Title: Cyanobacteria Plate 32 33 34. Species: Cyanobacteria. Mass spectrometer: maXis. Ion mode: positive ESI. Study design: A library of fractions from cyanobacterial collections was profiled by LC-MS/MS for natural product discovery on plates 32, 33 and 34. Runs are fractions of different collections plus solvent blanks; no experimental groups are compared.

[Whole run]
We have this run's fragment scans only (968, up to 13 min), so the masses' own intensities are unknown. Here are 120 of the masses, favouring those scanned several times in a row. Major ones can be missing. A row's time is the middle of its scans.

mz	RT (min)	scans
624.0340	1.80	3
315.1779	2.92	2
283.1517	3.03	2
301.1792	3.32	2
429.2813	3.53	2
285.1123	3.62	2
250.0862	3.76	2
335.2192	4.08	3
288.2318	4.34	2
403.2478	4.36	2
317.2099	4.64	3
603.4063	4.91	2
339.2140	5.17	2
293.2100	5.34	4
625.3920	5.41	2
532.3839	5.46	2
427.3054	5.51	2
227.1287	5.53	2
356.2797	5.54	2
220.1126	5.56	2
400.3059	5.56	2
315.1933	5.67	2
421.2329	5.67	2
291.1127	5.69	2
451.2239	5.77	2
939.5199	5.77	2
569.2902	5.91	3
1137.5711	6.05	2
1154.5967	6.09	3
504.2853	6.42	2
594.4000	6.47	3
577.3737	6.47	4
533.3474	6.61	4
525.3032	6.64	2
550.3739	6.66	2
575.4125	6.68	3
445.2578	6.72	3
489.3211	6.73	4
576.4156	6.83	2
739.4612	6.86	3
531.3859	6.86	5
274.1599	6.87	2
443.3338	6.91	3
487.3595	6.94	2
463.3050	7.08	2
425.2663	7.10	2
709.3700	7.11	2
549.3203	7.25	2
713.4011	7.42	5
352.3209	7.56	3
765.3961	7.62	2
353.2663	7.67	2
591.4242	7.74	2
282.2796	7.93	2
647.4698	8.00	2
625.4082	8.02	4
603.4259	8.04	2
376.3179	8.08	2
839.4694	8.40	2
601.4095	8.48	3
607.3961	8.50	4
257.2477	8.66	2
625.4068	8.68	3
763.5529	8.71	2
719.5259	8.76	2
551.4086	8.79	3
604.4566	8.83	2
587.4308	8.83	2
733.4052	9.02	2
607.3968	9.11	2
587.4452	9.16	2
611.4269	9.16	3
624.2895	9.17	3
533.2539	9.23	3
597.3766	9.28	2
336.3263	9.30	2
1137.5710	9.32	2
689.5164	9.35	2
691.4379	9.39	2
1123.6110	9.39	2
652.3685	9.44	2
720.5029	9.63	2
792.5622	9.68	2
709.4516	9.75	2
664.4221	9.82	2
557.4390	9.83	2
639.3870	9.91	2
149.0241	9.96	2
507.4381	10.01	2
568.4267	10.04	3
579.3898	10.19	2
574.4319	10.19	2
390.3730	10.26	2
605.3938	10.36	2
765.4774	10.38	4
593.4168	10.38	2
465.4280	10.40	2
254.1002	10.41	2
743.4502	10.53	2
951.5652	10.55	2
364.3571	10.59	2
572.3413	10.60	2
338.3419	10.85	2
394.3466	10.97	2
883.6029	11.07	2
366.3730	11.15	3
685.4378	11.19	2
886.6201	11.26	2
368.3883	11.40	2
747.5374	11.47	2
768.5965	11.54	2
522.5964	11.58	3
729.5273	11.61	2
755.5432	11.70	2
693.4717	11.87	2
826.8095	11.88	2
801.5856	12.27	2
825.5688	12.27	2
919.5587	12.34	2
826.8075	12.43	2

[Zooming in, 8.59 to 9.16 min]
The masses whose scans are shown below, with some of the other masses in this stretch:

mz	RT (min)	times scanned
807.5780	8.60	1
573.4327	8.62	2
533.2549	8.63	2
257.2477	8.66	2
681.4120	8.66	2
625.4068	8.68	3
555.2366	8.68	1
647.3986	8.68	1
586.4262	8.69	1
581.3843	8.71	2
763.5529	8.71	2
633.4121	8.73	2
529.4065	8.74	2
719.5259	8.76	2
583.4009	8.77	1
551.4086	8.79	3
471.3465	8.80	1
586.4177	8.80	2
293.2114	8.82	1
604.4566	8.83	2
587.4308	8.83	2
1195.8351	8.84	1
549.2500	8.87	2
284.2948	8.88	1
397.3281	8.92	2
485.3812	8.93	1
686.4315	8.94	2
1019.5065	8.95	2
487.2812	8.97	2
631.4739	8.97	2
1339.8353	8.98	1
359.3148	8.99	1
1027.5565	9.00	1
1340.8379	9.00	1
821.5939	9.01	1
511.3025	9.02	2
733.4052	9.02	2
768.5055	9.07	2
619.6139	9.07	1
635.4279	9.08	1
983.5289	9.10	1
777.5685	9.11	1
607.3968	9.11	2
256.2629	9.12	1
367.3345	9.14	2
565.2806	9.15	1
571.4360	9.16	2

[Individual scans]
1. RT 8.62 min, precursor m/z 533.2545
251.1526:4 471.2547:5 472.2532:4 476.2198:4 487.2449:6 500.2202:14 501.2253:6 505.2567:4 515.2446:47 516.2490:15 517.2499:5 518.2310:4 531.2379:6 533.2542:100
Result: Best ion formula, uncertain: C33H33N4O3+. (p = 0.60).
Assigned peaks:
251.1526 C17H19N2+
471.2547 C32H31N4+ (loss of CH2O3)
476.2198 C32H30NO3+ (loss of CH3N3)
500.2202 C32H28N4O2+•
505.2567 C32H33N4O2+ (loss of CO)
515.2446 C33H31N4O2+ (loss of H2O)
533.2542 C33H33N4O3+ (precursor)

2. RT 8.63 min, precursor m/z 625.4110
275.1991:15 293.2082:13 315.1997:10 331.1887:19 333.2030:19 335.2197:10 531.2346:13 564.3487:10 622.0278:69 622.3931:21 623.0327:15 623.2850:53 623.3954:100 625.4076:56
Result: Best ion formula, uncertain: C38H57O7+.

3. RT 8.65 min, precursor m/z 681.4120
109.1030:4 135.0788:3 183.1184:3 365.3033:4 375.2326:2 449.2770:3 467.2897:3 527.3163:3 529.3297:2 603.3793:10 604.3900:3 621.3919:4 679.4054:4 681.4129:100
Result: Best ion formula, uncertain: C42H58NaO6+. This spectrum alone may not be enough to confirm it. (p = 0.69).
Assigned peaks:
135.0788 C7H12NaO+
375.2326 C26H31O2+
467.2897 C31H40NaO2+
621.3919 C40H54NaO4+ (loss of C2H4O2)
681.4129 C42H58NaO6+ (precursor)
Chance of each structure for C42H58O6 [M+Na]+:
Fucoxanthin, CC(=O)OC1CC(C)(C)C(=C=CC(C)=CC=CC(C)=CC=CC=C(C)C=CC=C(C)C(=O)CC23OC2(C)CC(O)CC3(C)C)C(C)(O)C1 (44%)
CC(=O)OC1CC(C)(C)C(=CCC(C)=CC=CC(C)=CC=CC=C(C)C=CC=C(C)C(=O)CC23OC2(C)CC(O)C2CC23C)C(C)(O)C1 (4%)
CC(=O)OC1CC(C)(C)C(=CCC(C)=CC=CC(C)=CC=CC=C(C)C=CC=C(C)C(=O)CC23OC2(C)CC(O)CC32CC2)C(C)(O)C1 (3%)
other (49%)

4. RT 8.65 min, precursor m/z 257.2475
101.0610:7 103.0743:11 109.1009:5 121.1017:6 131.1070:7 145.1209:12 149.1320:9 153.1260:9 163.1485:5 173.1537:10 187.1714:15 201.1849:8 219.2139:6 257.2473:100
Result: Ion formula C16H33O2+; adduct and structure open. This scan alone may not settle the call.

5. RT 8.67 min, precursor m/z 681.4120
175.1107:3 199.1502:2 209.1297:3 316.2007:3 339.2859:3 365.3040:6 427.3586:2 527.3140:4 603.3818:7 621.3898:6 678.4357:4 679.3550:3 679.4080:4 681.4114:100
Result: Mass differences fit C2H4O2 to 621.3898. No formula scored well. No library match.

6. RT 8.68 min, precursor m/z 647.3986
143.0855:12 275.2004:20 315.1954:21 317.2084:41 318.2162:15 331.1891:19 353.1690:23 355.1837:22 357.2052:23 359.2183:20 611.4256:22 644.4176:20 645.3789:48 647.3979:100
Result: By mass alone: 143.0855 C11H11+. No formula scored well. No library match.

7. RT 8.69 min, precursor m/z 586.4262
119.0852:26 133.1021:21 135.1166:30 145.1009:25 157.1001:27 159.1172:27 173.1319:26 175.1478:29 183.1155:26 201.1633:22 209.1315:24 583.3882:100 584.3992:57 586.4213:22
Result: By mass alone: 173.1319 C13H17+, 159.1172 C12H15+, 145.1009 C11H13+, 135.1166 C10H15+, 133.1021 C10H13+, 119.0852 C9H11+. No formula scored well. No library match.

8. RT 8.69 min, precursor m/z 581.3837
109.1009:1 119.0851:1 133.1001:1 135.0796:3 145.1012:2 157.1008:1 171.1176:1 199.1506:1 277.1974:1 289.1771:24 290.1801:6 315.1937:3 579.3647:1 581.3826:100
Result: Best ion formula, uncertain: C36H53O6+.

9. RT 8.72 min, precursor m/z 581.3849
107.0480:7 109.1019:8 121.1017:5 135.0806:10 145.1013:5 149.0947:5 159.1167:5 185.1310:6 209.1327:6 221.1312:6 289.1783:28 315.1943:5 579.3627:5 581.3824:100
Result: By mass alone: 159.1167 C12H15+, 145.1013 C11H13+, 121.1017 C9H13+, 109.1019 C8H13+. No formula scored well. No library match.

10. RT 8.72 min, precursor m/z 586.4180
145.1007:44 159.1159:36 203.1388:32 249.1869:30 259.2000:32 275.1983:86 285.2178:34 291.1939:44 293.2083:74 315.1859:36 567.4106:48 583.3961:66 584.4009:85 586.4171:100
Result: By mass alone: 145.1007 C11H13+. No formula scored well. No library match.

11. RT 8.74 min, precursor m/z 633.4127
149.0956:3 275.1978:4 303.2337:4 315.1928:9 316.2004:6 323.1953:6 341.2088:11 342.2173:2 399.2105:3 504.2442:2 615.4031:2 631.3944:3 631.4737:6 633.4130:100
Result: Mass differences fit H2O to 615.4031. No formula scored well. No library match.

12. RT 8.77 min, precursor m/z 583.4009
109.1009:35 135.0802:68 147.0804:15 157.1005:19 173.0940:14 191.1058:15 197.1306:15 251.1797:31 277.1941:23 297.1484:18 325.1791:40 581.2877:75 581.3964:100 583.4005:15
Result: By mass alone: 157.1005 C12H13+, 109.1009 C8H13+. No formula scored well. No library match.

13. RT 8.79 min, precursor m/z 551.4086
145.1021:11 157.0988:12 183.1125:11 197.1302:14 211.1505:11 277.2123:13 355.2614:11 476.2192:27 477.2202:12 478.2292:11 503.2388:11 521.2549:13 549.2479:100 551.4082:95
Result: By mass alone: 145.1021 C11H13+. No formula scored well. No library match.

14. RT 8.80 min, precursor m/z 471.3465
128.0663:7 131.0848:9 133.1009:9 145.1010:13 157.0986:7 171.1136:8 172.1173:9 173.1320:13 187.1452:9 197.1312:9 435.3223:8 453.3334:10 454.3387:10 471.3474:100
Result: Ion formula C30H47O4+; adduct and structure open.

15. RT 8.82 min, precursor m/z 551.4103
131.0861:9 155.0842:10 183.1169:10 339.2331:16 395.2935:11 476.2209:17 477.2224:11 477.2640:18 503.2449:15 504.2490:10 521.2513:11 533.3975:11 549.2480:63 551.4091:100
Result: Mass differences fit H2O to 533.3975. By mass alone: 131.0861 C10H11+. No formula scored well. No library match.

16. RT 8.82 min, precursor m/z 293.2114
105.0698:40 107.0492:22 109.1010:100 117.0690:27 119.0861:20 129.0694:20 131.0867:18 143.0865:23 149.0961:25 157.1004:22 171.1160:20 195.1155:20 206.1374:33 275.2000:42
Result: Ion formula C18H29O3+; adduct and structure open. (p = 0.98).
Assigned peaks:
105.0698 C8H9+
107.0492 C7H7O+
109.1010 C8H13+
117.0690 C9H9+
119.0861 C9H11+
129.0694 C10H9+
143.0865 C11H11+
149.0961 C10H13O+
157.1004 C12H13+
195.1155 C15H15+
275.2000 C18H27O2+ (loss of H2O)

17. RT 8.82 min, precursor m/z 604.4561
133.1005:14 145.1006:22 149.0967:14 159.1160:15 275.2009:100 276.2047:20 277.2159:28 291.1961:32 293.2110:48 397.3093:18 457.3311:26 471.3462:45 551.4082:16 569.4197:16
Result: C36H62NO6+; most likely C36H58O6 as [M+NH4]+. No structure assigned. (p = 0.78).
Assigned peaks:
133.1005 C10H13+
145.1006 C11H13+
149.0967 C10H13O+
159.1160 C12H15+
275.2009 C18H27O2+
277.2159 C18H29O2+
291.1961 C18H27O3+
293.2110 C18H29O3+
397.3093 C27H41O2+
457.3311 C29H45O4+
471.3462 C30H47O4+
551.4082 C36H55O4+ (loss of 2 H2O + NH3)
569.4197 C36H57O5+ (loss of H2O + NH3)

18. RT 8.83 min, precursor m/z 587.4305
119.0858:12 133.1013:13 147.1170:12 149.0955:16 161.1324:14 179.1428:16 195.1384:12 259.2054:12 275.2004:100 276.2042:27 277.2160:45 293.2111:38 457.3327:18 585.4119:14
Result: Comes out with scan 17, and the two masses fit one molecule, C36H58O6, as [M+NH4]+ there and [M+H]+ here. The ion is then C36H59O6+.
Assigned peaks:
119.0858 C9H11+
133.1013 C10H13+
147.1170 C11H15+
149.0955 C10H13O+
161.1324 C12H17+
179.1428 C12H19O+
195.1384 C12H19O2+
259.2054 C18H27O+
275.2004 C18H27O2+
277.2160 C18H29O2+
293.2111 C18H29O3+
457.3327 C29H45O4+

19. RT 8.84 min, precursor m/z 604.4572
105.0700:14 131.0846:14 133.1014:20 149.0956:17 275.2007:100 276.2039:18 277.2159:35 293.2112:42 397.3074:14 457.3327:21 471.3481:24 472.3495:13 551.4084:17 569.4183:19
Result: C36H62NO6+; most likely C36H58O6 as [M+NH4]+. No structure assigned. (p = 0.78).
Assigned peaks:
105.0700 C8H9+
131.0846 C10H11+
133.1014 C10H13+
149.0956 C10H13O+
275.2007 C18H27O2+
277.2159 C18H29O2+
293.2112 C18H29O3+
397.3074 C27H41O2+
457.3327 C29H45O4+
471.3481 C30H47O4+
551.4084 C36H55O4+ (loss of 2 H2O + NH3)
569.4183 C36H57O5+ (loss of H2O + NH3)

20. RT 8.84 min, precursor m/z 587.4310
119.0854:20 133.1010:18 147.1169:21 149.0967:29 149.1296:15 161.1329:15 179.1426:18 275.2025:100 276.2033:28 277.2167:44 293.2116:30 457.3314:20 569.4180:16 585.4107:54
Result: Comes out with scan 17, and together they fit one molecule, C36H58O6, as [M+NH4]+ there and [M+H]+ here. The ion is then C36H59O6+.
Assigned peaks:
119.0854 C9H11+
133.1010 C10H13+
147.1169 C11H15+
149.0967 C10H13O+
161.1329 C12H17+
179.1426 C12H19O+
277.2167 C18H29O2+
293.2116 C18H29O3+
457.3314 C29H45O4+
569.4180 C36H57O5+ (loss of H2O)

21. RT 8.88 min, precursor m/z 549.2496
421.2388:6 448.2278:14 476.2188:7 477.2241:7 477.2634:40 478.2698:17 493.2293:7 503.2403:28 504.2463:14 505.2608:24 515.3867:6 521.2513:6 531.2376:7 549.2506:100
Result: C33H33N4O4+; most likely C33H32N4O4 as [M+H]+. No structure assigned. (p = 0.77). Likely class: Tetrapyrroles and derivatives.
Assigned peaks:
448.2278 C31H30NO2+
476.2188 C32H30NO3+ (loss of CH3N3O)
477.2634 C31H33N4O+ (loss of C2O3)
505.2608 C32H33N4O2+ (loss of CO2)
521.2513 C32H33N4O3+ (loss of CO)
531.2376 C33H31N4O3+ (loss of H2O)
549.2506 C33H33N4O4+ (precursor)
Chance of each structure for C33H32N4O4 [M+H]+:
C=Cc1c(C)c2cc3nc4c5c6nc(cc7[nH]c(cc1[nH]2)c(C)c7CC)C(C)=C6C(=O)OC5(O)C(=O)CCC4C3C (10%)
C=CC1=C(C)c2cc3[nH]c(c4c5[nH]c(cc6nc(cc1n2)C(C)=C6CC)c(C)c5C(=O)OC4=O)C(CCC=O)C3C (in silico) (9%)
other (81%)

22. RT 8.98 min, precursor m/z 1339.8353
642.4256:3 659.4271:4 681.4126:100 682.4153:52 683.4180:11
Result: Ion formula C84H116NaO12+; adduct and structure open. Much of the strong signal is not assigned to this ion.

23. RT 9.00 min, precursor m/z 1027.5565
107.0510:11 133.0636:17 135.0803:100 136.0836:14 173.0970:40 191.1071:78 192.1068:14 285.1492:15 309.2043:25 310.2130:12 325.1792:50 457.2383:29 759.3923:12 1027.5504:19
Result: Best ion formula, uncertain: C63H79O12+. (p = 0.52).
Assigned peaks:
133.0636 C9H9O+
135.0803 C9H11O+
173.0970 C12H13O+
191.1071 C12H15O2+
285.1492 C18H21O3+
309.2043 C18H29O4+
310.2130 C18H30O4+•
325.1792 C21H25O3+
457.2383 C30H33O4+
759.3923 C48H55O8+
1027.5504 C63H79O12+ (precursor)

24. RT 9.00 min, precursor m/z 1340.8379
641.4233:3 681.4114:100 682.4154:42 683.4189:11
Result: Ion formula C84H116NaO12+; adduct and structure open. The selected precursor is its M+1 isotope peak.

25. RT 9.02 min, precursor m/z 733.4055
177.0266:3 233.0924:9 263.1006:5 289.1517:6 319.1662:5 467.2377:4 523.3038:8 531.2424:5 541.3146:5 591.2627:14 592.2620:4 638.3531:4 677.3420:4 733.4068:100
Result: Mass differences fit C4H8 to 677.3420. No formula scored well. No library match.

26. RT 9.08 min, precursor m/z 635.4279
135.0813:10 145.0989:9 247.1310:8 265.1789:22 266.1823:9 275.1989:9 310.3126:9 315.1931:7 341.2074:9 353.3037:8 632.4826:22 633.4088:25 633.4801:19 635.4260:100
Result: By mass alone: 135.0813 C9H11O+. No formula scored well. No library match.

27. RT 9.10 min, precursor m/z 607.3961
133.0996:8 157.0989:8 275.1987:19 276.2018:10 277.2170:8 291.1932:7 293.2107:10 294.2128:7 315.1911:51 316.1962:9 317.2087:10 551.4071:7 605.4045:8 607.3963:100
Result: Candidate ion formulas, none certain: C29H61NaO9P+, score 0.10. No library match.

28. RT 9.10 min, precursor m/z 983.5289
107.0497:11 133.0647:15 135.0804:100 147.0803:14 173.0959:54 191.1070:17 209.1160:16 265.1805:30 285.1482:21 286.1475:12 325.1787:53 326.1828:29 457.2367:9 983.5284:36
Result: By mass alone: 107.0497 C7H7O+. No formula scored well. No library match.

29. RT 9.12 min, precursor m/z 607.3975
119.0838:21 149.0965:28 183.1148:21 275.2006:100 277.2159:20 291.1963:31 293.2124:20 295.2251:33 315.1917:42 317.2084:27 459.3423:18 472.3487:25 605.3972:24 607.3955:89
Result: By mass alone: 149.0965 C10H13O+. No formula scored well. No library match.

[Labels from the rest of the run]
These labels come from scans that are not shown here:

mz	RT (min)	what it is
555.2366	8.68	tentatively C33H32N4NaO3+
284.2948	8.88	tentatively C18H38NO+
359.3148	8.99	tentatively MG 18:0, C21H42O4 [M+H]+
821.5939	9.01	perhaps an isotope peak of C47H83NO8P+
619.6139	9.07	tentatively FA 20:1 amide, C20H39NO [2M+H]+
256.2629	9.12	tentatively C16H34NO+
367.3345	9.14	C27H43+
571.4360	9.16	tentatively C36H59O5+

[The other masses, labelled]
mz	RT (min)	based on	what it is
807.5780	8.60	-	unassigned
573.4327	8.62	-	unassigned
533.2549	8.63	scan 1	tentatively C33H33N4O3+
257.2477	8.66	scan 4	probably C16H33O2+
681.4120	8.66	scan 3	tentatively C42H58NaO6+
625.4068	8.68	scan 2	tentatively C38H57O7+
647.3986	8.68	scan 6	unassigned
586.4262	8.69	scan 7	unassigned
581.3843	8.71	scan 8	tentatively C36H53O6+
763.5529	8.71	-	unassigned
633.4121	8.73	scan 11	unassigned
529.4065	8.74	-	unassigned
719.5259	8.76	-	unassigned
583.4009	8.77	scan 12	unassigned
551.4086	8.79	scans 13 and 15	unassigned
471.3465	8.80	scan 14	probably C30H47O4+
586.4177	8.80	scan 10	unassigned
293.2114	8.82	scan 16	C18H29O3+
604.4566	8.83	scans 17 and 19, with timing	probably [M+NH4]+ of the molecule that gives 587.4308 (C36H58O6)
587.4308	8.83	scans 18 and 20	probably C36H58O6 [M+H]+
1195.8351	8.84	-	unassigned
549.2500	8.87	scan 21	probably C33H32N4O4 [M+H]+
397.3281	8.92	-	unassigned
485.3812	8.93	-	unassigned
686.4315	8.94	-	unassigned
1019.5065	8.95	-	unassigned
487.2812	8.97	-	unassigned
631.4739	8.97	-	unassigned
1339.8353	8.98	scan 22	probably C84H116NaO12+ (the spectrum may be mixed)
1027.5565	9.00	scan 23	tentatively C63H79O12+
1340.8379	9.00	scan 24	perhaps an isotope peak of C84H116NaO12+
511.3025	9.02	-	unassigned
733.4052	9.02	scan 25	unassigned
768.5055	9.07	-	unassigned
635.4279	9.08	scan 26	unassigned
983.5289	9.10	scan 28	unassigned
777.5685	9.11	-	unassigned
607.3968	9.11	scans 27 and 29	unassigned
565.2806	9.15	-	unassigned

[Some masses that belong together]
- At 8.83 min, 2 masses probably come from one molecule, C36H58O6: 587.4308 [M+H]+ and 604.4566 [M+NH4]+.